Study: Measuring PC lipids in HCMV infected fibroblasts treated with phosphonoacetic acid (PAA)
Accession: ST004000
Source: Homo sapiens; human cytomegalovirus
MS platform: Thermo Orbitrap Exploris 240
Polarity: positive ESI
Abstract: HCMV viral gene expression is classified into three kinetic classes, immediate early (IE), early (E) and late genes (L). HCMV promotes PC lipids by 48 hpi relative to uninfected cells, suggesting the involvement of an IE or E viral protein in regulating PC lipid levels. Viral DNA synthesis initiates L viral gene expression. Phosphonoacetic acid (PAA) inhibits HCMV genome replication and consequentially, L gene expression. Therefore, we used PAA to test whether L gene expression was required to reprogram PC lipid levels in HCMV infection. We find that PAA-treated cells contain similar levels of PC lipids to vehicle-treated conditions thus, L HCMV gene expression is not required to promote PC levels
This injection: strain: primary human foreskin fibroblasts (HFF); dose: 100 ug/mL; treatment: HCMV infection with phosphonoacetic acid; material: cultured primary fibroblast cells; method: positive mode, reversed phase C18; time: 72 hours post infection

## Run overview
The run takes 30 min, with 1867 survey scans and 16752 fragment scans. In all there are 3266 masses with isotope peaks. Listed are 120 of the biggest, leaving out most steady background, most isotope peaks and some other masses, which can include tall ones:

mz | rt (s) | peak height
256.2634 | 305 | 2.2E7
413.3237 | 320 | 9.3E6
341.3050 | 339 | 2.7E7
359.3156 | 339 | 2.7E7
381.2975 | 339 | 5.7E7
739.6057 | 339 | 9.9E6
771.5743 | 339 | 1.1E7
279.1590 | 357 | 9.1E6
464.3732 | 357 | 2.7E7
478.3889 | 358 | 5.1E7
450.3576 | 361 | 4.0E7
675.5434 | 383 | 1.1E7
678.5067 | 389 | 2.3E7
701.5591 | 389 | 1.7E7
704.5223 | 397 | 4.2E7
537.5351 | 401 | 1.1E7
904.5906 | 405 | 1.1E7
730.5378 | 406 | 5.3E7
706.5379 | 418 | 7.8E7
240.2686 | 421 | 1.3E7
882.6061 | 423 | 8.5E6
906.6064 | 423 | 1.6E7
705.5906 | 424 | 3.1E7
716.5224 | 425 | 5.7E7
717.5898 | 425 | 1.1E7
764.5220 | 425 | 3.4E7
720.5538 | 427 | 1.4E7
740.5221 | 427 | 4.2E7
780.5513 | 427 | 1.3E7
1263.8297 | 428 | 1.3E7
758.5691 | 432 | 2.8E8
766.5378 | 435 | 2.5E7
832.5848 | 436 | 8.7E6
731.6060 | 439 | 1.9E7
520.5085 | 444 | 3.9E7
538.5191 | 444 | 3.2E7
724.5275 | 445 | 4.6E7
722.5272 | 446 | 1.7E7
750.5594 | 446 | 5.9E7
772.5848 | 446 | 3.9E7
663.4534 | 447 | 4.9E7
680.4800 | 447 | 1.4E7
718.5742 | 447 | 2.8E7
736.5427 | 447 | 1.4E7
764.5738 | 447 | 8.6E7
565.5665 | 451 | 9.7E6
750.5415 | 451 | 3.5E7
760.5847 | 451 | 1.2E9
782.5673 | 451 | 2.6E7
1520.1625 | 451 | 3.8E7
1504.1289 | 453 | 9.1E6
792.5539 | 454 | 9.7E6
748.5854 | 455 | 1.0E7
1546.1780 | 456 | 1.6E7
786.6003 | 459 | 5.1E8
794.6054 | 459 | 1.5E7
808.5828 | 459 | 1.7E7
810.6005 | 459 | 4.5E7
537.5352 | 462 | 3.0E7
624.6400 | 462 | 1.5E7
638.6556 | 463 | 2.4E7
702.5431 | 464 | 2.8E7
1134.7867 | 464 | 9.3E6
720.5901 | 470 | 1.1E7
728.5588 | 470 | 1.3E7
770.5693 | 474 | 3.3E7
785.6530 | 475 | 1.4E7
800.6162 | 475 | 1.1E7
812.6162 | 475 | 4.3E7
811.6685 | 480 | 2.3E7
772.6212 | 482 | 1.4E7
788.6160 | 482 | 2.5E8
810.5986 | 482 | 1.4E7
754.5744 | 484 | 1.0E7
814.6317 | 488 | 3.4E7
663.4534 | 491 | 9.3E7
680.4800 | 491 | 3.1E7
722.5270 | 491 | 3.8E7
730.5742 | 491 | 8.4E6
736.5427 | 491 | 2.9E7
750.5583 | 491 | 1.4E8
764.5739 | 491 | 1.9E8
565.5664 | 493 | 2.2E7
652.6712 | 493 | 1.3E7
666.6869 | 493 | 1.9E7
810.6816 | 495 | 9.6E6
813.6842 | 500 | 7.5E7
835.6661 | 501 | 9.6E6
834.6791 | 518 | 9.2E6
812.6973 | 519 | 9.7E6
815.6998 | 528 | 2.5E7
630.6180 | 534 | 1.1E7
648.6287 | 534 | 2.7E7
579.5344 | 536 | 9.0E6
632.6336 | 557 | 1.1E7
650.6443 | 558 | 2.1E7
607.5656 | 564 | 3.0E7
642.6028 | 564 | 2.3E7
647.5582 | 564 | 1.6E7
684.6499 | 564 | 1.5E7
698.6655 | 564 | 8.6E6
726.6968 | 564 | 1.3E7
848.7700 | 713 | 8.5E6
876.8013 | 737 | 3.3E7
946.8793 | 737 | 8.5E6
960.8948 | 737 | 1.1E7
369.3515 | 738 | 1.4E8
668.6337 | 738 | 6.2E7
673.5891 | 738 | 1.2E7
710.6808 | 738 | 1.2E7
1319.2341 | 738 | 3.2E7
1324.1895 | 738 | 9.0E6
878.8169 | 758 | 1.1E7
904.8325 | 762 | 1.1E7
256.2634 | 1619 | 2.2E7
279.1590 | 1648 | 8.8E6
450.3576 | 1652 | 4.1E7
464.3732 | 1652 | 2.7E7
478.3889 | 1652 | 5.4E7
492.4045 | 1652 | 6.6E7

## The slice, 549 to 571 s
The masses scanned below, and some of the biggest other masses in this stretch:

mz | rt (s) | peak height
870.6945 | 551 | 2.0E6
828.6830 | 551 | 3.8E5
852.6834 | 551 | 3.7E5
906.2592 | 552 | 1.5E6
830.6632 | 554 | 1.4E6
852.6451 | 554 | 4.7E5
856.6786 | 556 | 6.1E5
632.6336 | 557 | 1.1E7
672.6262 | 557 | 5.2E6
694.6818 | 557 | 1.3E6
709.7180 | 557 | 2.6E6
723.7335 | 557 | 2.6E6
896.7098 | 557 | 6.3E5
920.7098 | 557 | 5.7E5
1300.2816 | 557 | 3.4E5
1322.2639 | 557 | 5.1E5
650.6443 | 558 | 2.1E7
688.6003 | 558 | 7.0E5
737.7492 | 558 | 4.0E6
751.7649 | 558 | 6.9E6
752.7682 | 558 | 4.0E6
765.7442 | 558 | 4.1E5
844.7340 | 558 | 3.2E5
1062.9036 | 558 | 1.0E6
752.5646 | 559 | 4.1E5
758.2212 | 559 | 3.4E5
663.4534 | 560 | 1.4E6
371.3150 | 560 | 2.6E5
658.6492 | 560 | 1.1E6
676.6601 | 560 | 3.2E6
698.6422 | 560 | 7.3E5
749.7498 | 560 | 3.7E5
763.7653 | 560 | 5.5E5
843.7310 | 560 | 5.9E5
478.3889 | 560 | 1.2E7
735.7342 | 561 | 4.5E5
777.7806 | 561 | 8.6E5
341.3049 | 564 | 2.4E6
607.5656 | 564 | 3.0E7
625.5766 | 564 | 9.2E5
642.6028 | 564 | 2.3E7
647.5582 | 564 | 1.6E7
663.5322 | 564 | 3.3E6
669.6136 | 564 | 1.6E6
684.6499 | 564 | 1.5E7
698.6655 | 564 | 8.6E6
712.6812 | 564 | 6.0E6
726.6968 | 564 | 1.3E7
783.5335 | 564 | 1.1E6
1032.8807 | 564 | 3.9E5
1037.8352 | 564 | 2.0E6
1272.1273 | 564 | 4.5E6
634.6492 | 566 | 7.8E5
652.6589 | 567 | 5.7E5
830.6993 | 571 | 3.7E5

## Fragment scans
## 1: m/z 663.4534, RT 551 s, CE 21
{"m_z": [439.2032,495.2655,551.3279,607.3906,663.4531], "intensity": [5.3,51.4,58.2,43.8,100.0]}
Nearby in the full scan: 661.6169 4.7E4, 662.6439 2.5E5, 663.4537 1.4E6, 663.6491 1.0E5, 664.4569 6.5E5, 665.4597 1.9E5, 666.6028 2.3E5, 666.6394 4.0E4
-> Likely Tris(2,4-di-tert-butylphenyl)phosphate, CC(C)(C)c1ccc(OP(=O)(Oc2ccc(C(C)(C)C)cc2C(C)(C)C)Oc2ccc(C(C)(C)C)cc2C(C)(C)C)c(C(C)(C)C)c1 (C42H63O4P, [M+H]+).
Peak assignments:
  663.4531: C42H64O4P+ precursor
  607.3906: C38H56O4P+ loss of C4H8
  551.3279: C34H48O4P+
  495.2655: C30H40O4P+
  439.2032: C26H32O4P+
Ranked candidates for C42H63O4P [M+H]+:
  Tris(2,4-di-tert-butylphenyl)phosphate, CC(C)(C)c1ccc(OP(=O)(Oc2ccc(C(C)(C)C)cc2C(C)(C)C)Oc2ccc(C(C)(C)C)cc2C(C)(C)C)c(C(C)(C)C)c1 (0.81)
  none of these (0.19)

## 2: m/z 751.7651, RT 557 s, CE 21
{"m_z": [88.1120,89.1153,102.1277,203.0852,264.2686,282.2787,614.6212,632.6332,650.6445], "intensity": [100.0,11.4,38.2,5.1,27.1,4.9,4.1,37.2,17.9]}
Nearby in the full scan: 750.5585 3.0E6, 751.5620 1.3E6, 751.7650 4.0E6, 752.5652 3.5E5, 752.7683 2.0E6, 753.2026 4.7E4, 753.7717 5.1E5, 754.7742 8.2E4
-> Ranked ion formulas (unconfirmed): C48H99N2O3+, score 0.82. The first would be C48H98N2O3 as [M+H]+. Assuming C48H99N2O3+: peaks explained: 650.6445 C42H84NO3+, 282.2787 C18H36NO+, 264.2686 C18H34N+, 102.1277 C6H16N+, 88.1120 C5H14N+. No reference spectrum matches.

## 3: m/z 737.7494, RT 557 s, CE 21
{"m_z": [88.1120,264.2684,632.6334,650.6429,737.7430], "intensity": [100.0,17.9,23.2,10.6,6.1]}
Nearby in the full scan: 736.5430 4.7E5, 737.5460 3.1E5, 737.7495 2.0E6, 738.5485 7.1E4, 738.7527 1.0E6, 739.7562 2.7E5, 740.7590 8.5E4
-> Ranked ion formulas (unconfirmed): C47H97N2O3+, score 0.80. The first would be C47H96N2O3 as [M+H]+. Assuming C47H97N2O3+: peaks explained: 650.6429 C42H84NO3+, 264.2684 C18H34N+, 88.1120 C5H14N+. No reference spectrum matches.

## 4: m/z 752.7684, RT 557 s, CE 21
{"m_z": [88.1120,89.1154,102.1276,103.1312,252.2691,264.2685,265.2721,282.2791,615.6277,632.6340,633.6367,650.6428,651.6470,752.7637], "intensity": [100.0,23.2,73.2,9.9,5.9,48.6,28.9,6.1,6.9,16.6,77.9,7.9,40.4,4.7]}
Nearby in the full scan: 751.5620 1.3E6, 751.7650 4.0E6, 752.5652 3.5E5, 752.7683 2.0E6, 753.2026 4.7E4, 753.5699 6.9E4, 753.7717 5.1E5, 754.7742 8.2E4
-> No confident formula. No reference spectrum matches.

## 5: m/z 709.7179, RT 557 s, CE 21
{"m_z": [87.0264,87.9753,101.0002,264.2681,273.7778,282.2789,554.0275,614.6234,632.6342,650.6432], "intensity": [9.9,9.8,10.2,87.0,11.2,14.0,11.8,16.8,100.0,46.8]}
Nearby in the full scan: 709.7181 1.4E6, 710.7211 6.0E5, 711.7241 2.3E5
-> A weak lead: Cer 45:1;O2, C45H89NO3, [M+NH4]+.
Peak assignments:
  650.6432: C42H84NO3+ loss of C3H9N
  632.6342: C42H82NO2+
  614.6234: C42H80NO+
  282.2789: C18H36NO+
  264.2681: C18H34N+

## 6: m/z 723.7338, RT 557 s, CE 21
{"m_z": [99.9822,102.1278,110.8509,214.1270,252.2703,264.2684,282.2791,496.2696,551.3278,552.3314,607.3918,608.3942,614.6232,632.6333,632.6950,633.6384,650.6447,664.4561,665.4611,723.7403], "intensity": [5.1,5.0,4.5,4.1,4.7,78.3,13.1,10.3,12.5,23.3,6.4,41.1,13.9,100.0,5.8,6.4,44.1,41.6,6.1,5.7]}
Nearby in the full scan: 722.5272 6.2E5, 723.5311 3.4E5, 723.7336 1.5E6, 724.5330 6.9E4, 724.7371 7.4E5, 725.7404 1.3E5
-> Best ion formula, uncertain: C46H95N2O3+.

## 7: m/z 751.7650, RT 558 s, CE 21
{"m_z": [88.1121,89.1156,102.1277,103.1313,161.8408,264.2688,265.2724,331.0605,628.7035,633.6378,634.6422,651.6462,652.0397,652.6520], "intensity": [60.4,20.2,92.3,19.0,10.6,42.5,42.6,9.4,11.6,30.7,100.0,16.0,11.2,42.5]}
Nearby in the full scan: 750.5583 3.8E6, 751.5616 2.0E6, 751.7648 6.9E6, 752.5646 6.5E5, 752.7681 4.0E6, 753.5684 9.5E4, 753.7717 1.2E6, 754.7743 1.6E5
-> Ranked ion formulas (unconfirmed): C48H99N2O3+, score 0.18. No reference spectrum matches.

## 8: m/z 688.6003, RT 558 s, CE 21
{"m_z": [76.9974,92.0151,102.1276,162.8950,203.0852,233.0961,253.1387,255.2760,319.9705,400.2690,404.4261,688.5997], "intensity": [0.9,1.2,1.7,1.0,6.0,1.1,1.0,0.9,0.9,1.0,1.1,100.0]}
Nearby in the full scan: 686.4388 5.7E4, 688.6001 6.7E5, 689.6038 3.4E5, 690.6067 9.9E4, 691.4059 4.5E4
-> The ion is C42H83KNO3+. This ion alone may not settle the call.

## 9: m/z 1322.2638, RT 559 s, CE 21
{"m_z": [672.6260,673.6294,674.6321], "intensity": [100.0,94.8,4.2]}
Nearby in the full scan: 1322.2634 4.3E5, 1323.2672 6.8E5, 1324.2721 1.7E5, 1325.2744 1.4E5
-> Comes out with scan 8, and the two masses fit one molecule, C42H83NO3, as [M+K]+ there and [2M+Na]+ here. So this ion is probably C84H166N2NaO6+.

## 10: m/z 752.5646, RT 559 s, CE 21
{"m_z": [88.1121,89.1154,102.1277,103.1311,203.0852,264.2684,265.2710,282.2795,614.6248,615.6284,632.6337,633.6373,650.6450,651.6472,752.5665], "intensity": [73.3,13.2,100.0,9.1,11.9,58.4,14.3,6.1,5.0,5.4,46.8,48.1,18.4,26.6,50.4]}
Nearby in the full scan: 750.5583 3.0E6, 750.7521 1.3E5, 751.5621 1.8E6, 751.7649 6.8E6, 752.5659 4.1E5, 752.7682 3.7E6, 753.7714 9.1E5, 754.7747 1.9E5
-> No confident formula. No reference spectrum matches. The spectrum may be mixed.

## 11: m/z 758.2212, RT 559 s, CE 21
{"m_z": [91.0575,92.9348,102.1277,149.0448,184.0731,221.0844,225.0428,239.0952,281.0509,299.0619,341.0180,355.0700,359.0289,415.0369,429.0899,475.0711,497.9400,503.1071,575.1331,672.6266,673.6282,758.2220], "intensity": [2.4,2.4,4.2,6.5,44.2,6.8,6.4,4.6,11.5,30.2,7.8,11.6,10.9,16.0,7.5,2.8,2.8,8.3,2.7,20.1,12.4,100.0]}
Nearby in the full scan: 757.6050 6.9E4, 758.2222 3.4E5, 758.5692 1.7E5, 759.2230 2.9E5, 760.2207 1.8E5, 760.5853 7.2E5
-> No confident formula. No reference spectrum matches.

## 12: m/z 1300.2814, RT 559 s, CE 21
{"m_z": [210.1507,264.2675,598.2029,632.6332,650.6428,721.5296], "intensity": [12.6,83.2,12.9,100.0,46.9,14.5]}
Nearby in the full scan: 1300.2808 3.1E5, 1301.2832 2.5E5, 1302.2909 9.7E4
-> Comes out with scan 8, and together they fit one molecule, C42H83NO3, as [M+K]+ there and [2M+H]+ here. That would make the ion C84H167N2O6+.

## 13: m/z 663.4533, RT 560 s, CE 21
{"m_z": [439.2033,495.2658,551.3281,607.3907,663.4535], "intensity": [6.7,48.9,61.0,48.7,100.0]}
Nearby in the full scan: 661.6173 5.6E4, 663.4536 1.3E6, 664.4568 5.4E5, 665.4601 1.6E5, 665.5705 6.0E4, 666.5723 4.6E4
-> Likely Tris(2,4-di-tert-butylphenyl)phosphate, CC(C)(C)c1ccc(OP(=O)(Oc2ccc(C(C)(C)C)cc2C(C)(C)C)Oc2ccc(C(C)(C)C)cc2C(C)(C)C)c(C(C)(C)C)c1 (C42H63O4P, [M+H]+). Likely class: Organic phosphoric acids and derivatives.
Peak assignments:
  663.4535: C42H64O4P+ precursor
  607.3907: C38H56O4P+ loss of C4H8
  551.3281: C34H48O4P+
  495.2658: C30H40O4P+
  439.2033: C26H32O4P+
Ranked candidates for C42H63O4P [M+H]+:
  Tris(2,4-di-tert-butylphenyl)phosphate, CC(C)(C)c1ccc(OP(=O)(Oc2ccc(C(C)(C)C)cc2C(C)(C)C)Oc2ccc(C(C)(C)C)cc2C(C)(C)C)c(C(C)(C)C)c1 (0.81)
  none of these (0.19)

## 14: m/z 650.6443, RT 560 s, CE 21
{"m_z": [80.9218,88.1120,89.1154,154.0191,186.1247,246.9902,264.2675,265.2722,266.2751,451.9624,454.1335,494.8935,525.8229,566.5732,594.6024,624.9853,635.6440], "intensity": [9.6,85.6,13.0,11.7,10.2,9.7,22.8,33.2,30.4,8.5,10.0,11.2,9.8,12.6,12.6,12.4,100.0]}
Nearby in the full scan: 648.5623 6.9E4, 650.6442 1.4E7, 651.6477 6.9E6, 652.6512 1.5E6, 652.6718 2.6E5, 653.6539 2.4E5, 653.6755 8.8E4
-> Comes out with scan 8, and together they fit one molecule, C42H83NO3, as [M+K]+ there and [M+H]+ here. The ion is then C42H84NO3+.

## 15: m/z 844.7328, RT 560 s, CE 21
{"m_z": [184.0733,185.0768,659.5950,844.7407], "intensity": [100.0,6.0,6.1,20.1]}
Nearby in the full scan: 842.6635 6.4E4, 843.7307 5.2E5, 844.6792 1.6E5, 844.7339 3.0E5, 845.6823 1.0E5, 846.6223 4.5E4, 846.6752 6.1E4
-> [M+H]+ of SM 44:1;O2, C49H99N2O6P. What was isolated is the M+1 isotope of that ion.

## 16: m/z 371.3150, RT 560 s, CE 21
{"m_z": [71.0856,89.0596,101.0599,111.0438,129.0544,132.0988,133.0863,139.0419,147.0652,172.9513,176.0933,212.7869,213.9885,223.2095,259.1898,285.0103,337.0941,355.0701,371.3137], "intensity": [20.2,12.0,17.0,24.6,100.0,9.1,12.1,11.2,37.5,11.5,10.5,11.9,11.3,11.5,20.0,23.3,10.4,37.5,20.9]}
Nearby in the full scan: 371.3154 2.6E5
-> Likely Di(2-ethylhexyl) adipate, CCCCC(CC)COC(=O)CCCCC(=O)OCC(CC)CCCC (C22H42O4, [M+H]+). Likely class: Fatty Acyls.
Peak assignments:
  371.3137: C22H43O4+ precursor
  259.1898: C14H27O4+ from *OC(=O)CCCCC(=O)OCC(CC)CCCC
  147.0652: C6H11O4+
  129.0544: C6H9O3+
  111.0438: C6H7O2+
  101.0599: C5H9O2+
  71.0856: C5H11+
Ranked candidates for C22H42O4 [M+H]+:
  Di(2-ethylhexyl) adipate, CCCCC(CC)COC(=O)CCCCC(=O)OCC(CC)CCCC (0.86)
  Dioctyl adipate, CCCCCCCCOC(=O)CCCCC(=O)OCCCCCCCC (0.03)
  none of these (0.11)

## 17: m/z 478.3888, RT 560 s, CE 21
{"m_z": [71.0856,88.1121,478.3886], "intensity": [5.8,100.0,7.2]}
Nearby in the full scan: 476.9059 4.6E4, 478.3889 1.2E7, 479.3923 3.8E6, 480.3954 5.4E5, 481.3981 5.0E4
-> Best ion formula, uncertain: C29H52NO4+.
Peak assignments:
  478.3886: C29H52NO4+ precursor
  88.1121: C5H14N+
  71.0856: C5H11+

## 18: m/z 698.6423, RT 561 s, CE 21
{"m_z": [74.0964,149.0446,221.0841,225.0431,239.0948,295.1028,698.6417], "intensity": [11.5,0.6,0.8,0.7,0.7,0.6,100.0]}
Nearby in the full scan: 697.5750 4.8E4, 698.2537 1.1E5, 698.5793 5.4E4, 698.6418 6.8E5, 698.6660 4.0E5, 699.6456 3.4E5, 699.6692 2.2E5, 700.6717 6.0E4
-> A weak lead: Cer 44:2;O2, C44H85NO3, [M+Na]+. This ion alone may not settle the call.
Peak assignments:
  698.6417: C44H85NNaO3+ precursor
  74.0964: C4H12N+

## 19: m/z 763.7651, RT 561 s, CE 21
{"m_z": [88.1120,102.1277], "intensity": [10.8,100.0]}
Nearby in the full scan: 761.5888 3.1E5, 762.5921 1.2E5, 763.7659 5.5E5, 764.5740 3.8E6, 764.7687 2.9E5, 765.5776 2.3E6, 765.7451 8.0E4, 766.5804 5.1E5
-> No confident formula. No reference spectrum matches.

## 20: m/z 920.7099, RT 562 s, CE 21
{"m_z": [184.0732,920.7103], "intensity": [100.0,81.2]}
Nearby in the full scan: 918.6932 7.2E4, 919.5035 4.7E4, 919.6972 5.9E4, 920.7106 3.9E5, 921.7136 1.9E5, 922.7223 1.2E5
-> Likely formula C54H98NO8P ([M+H]+, ion C54H99NO8P+). Likely class: Glycerophospholipids.
Peak assignments:
  920.7103: C54H99NO8P+ precursor
  184.0732: C5H15NO4P+

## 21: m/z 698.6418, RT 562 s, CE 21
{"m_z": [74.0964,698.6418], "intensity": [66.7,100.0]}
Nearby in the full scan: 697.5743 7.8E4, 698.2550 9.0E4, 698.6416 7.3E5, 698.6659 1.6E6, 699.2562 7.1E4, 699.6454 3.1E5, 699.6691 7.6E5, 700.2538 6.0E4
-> A weak lead: Cer 44:2;O2, C44H85NO3, [M+Na]+. This ion alone may not settle the call. The spectrum may be mixed.
Peak assignments:
  698.6418: C44H85NNaO3+ precursor
  74.0964: C4H12N+

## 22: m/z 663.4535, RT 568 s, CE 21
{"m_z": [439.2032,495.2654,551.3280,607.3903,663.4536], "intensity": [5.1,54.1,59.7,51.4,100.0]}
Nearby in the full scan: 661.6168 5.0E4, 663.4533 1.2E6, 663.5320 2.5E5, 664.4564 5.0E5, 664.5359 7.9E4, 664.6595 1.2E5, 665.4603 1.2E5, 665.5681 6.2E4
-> Likely Tris(2,4-di-tert-butylphenyl)phosphate, CC(C)(C)c1ccc(OP(=O)(Oc2ccc(C(C)(C)C)cc2C(C)(C)C)Oc2ccc(C(C)(C)C)cc2C(C)(C)C)c(C(C)(C)C)c1 or a close isomer (C42H63O4P, [M+H]+). Likely class: Organic phosphoric acids and derivatives.
Peak assignments:
  663.4536: C42H64O4P+ precursor
  607.3903: C38H56O4P+ loss of C4H8
  551.3280: C34H48O4P+
  495.2654: C30H40O4P+
  439.2032: C26H32O4P+
Ranked candidates for C42H63O4P [M+H]+:
  Tris(2,4-di-tert-butylphenyl)phosphate, CC(C)(C)c1ccc(OP(=O)(Oc2ccc(C(C)(C)C)cc2C(C)(C)C)Oc2ccc(C(C)(C)C)cc2C(C)(C)C)c(C(C)(C)C)c1 (0.40)
  tris(3,5-ditert-butylphenyl) phosphate, CC(C)(C)c1cc(OP(=O)(Oc2cc(C(C)(C)C)cc(C(C)(C)C)c2)Oc2cc(C(C)(C)C)cc(C(C)(C)C)c2)cc(C(C)(C)C)c1 (0.04)
  none of these (0.56)

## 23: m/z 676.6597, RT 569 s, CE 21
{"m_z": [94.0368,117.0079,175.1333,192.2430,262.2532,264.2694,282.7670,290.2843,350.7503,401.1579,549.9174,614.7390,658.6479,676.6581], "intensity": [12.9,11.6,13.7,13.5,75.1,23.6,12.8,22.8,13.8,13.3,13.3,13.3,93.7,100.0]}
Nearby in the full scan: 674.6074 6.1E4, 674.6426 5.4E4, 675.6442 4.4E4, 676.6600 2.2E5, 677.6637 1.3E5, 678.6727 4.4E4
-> Comes out with scan 18, and the two masses fit one molecule, C44H85NO3, as [M+Na]+ there and [M+H]+ here. That would make the ion C44H86NO3+.
Peak assignments:
  676.6581: C44H86NO3+ precursor
  658.6479: C44H84NO2+ loss of H2O
  290.2843: C20H36N+
  264.2694: C18H34N+
  262.2532: C18H32N+
  175.1333: C9H19O3+

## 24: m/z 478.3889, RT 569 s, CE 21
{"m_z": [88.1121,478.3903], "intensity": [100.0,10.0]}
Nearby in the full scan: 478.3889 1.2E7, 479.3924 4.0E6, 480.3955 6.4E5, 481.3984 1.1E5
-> Best ion formula, uncertain: C29H52NO4+.
Peak assignments:
  478.3903: C29H52NO4+ precursor
  88.1121: C5H14N+

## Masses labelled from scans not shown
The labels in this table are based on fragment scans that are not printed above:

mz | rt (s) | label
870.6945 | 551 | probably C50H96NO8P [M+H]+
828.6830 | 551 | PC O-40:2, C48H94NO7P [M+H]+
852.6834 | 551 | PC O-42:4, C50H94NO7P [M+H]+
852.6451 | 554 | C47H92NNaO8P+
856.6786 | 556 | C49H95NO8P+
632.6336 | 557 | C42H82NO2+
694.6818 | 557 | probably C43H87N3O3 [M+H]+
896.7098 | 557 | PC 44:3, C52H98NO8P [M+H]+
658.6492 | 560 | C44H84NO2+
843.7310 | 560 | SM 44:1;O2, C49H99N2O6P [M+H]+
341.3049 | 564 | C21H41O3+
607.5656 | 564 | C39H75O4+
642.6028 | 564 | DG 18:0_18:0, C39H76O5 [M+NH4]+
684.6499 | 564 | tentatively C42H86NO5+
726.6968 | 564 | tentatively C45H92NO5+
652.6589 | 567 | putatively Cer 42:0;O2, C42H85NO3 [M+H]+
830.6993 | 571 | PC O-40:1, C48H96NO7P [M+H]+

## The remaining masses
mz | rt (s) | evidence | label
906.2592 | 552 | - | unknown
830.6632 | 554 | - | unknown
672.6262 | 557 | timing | probably [M+Na]+ of the molecule that gives 650.6443 (tentatively C42H83NO3)
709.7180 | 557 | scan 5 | tentatively Cer 45:1;O2, C45H89NO3 [M+NH4]+
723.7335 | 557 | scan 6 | tentatively C46H95N2O3+
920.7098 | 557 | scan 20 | probably C54H98NO8P [M+H]+
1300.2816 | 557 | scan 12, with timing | probably [2M+H]+ of the molecule that gives 650.6443 (tentatively C42H83NO3)
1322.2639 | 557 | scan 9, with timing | probably [2M+Na]+ of the molecule that gives 650.6443 (tentatively C42H83NO3)
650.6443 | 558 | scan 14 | tentatively C42H84NO3+ (the spectrum may be mixed), which with 672.6262, 688.6003, 1300.2816 and 1322.2639 fits [M+H]+ of C42H83NO3
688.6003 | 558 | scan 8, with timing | probably [M+K]+ of the molecule that gives 650.6443 (tentatively C42H83NO3)
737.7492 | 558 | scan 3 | unknown
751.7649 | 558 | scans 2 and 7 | unknown
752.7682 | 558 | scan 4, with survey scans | probably an isotope peak of 751.7649
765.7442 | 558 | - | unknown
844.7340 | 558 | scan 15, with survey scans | probably an isotope peak of 843.7310
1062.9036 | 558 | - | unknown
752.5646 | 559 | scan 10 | unknown
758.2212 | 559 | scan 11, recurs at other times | unknown (perhaps background, or a peak's tail)
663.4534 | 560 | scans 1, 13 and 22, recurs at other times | likely Tris(2,4-di-tert-butylphenyl)phosphate, C42H63O4P [M+H]+, usually a lab contaminant (perhaps background, or a peak's tail)
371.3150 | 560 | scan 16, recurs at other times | likely Di(2-ethylhexyl) adipate, C22H42O4 [M+H]+, usually a lab contaminant (perhaps background, or a peak's tail)
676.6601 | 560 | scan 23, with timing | probably [M+H]+ of the molecule that gives 698.6422 (tentatively Cer 44:2;O2)
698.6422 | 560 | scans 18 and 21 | tentatively Cer 44:2;O2, C44H85NO3 [M+Na]+
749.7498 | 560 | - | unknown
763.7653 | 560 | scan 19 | unknown
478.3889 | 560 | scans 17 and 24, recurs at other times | tentatively C29H52NO4+ (perhaps background, or a peak's tail)
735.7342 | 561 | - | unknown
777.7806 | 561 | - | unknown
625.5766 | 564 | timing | probably [M+H]+ of the molecule that gives 642.6028 (DG 18:0_18:0)
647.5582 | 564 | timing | probably [M+Na]+ of the molecule that gives 642.6028 (DG 18:0_18:0)
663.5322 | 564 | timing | probably [M+K]+ of the molecule that gives 642.6028 (DG 18:0_18:0)
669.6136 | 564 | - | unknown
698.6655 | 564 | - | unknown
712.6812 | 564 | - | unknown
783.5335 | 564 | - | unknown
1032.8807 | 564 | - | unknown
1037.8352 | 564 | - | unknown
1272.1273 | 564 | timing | probably [2M+Na]+ of the molecule that gives 642.6028 (DG 18:0_18:0)
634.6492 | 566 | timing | probably [M+H-H2O]+ of the molecule that gives 652.6589 (putatively Cer 42:0;O2)

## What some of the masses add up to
- At 558 s, 5 masses probably come from one molecule, C42H83NO3: 650.6443 [M+H]+, 672.6262 [M+Na]+, 688.6003 [M+K]+, 1300.2816 [2M+H]+ and 1322.2639 [2M+Na]+.
- At 560 s, 2 masses probably come from one molecule, tentatively Cer 44:2;O2 (C44H85NO3): 698.6422 [M+Na]+ and 676.6601 [M+H]+.
- At 564 s, 5 masses probably come from one molecule, DG 18:0_18:0 (C39H76O5): 642.6028 [M+NH4]+, 625.5766 [M+H]+, 647.5582 [M+Na]+, 663.5322 [M+K]+ and 1272.1273 [2M+Na]+.
- At 567 s, 2 masses probably come from one molecule, putatively Cer 42:0;O2 (C42H85NO3): 652.6589 [M+H]+ and 634.6492 [M+H-H2O]+.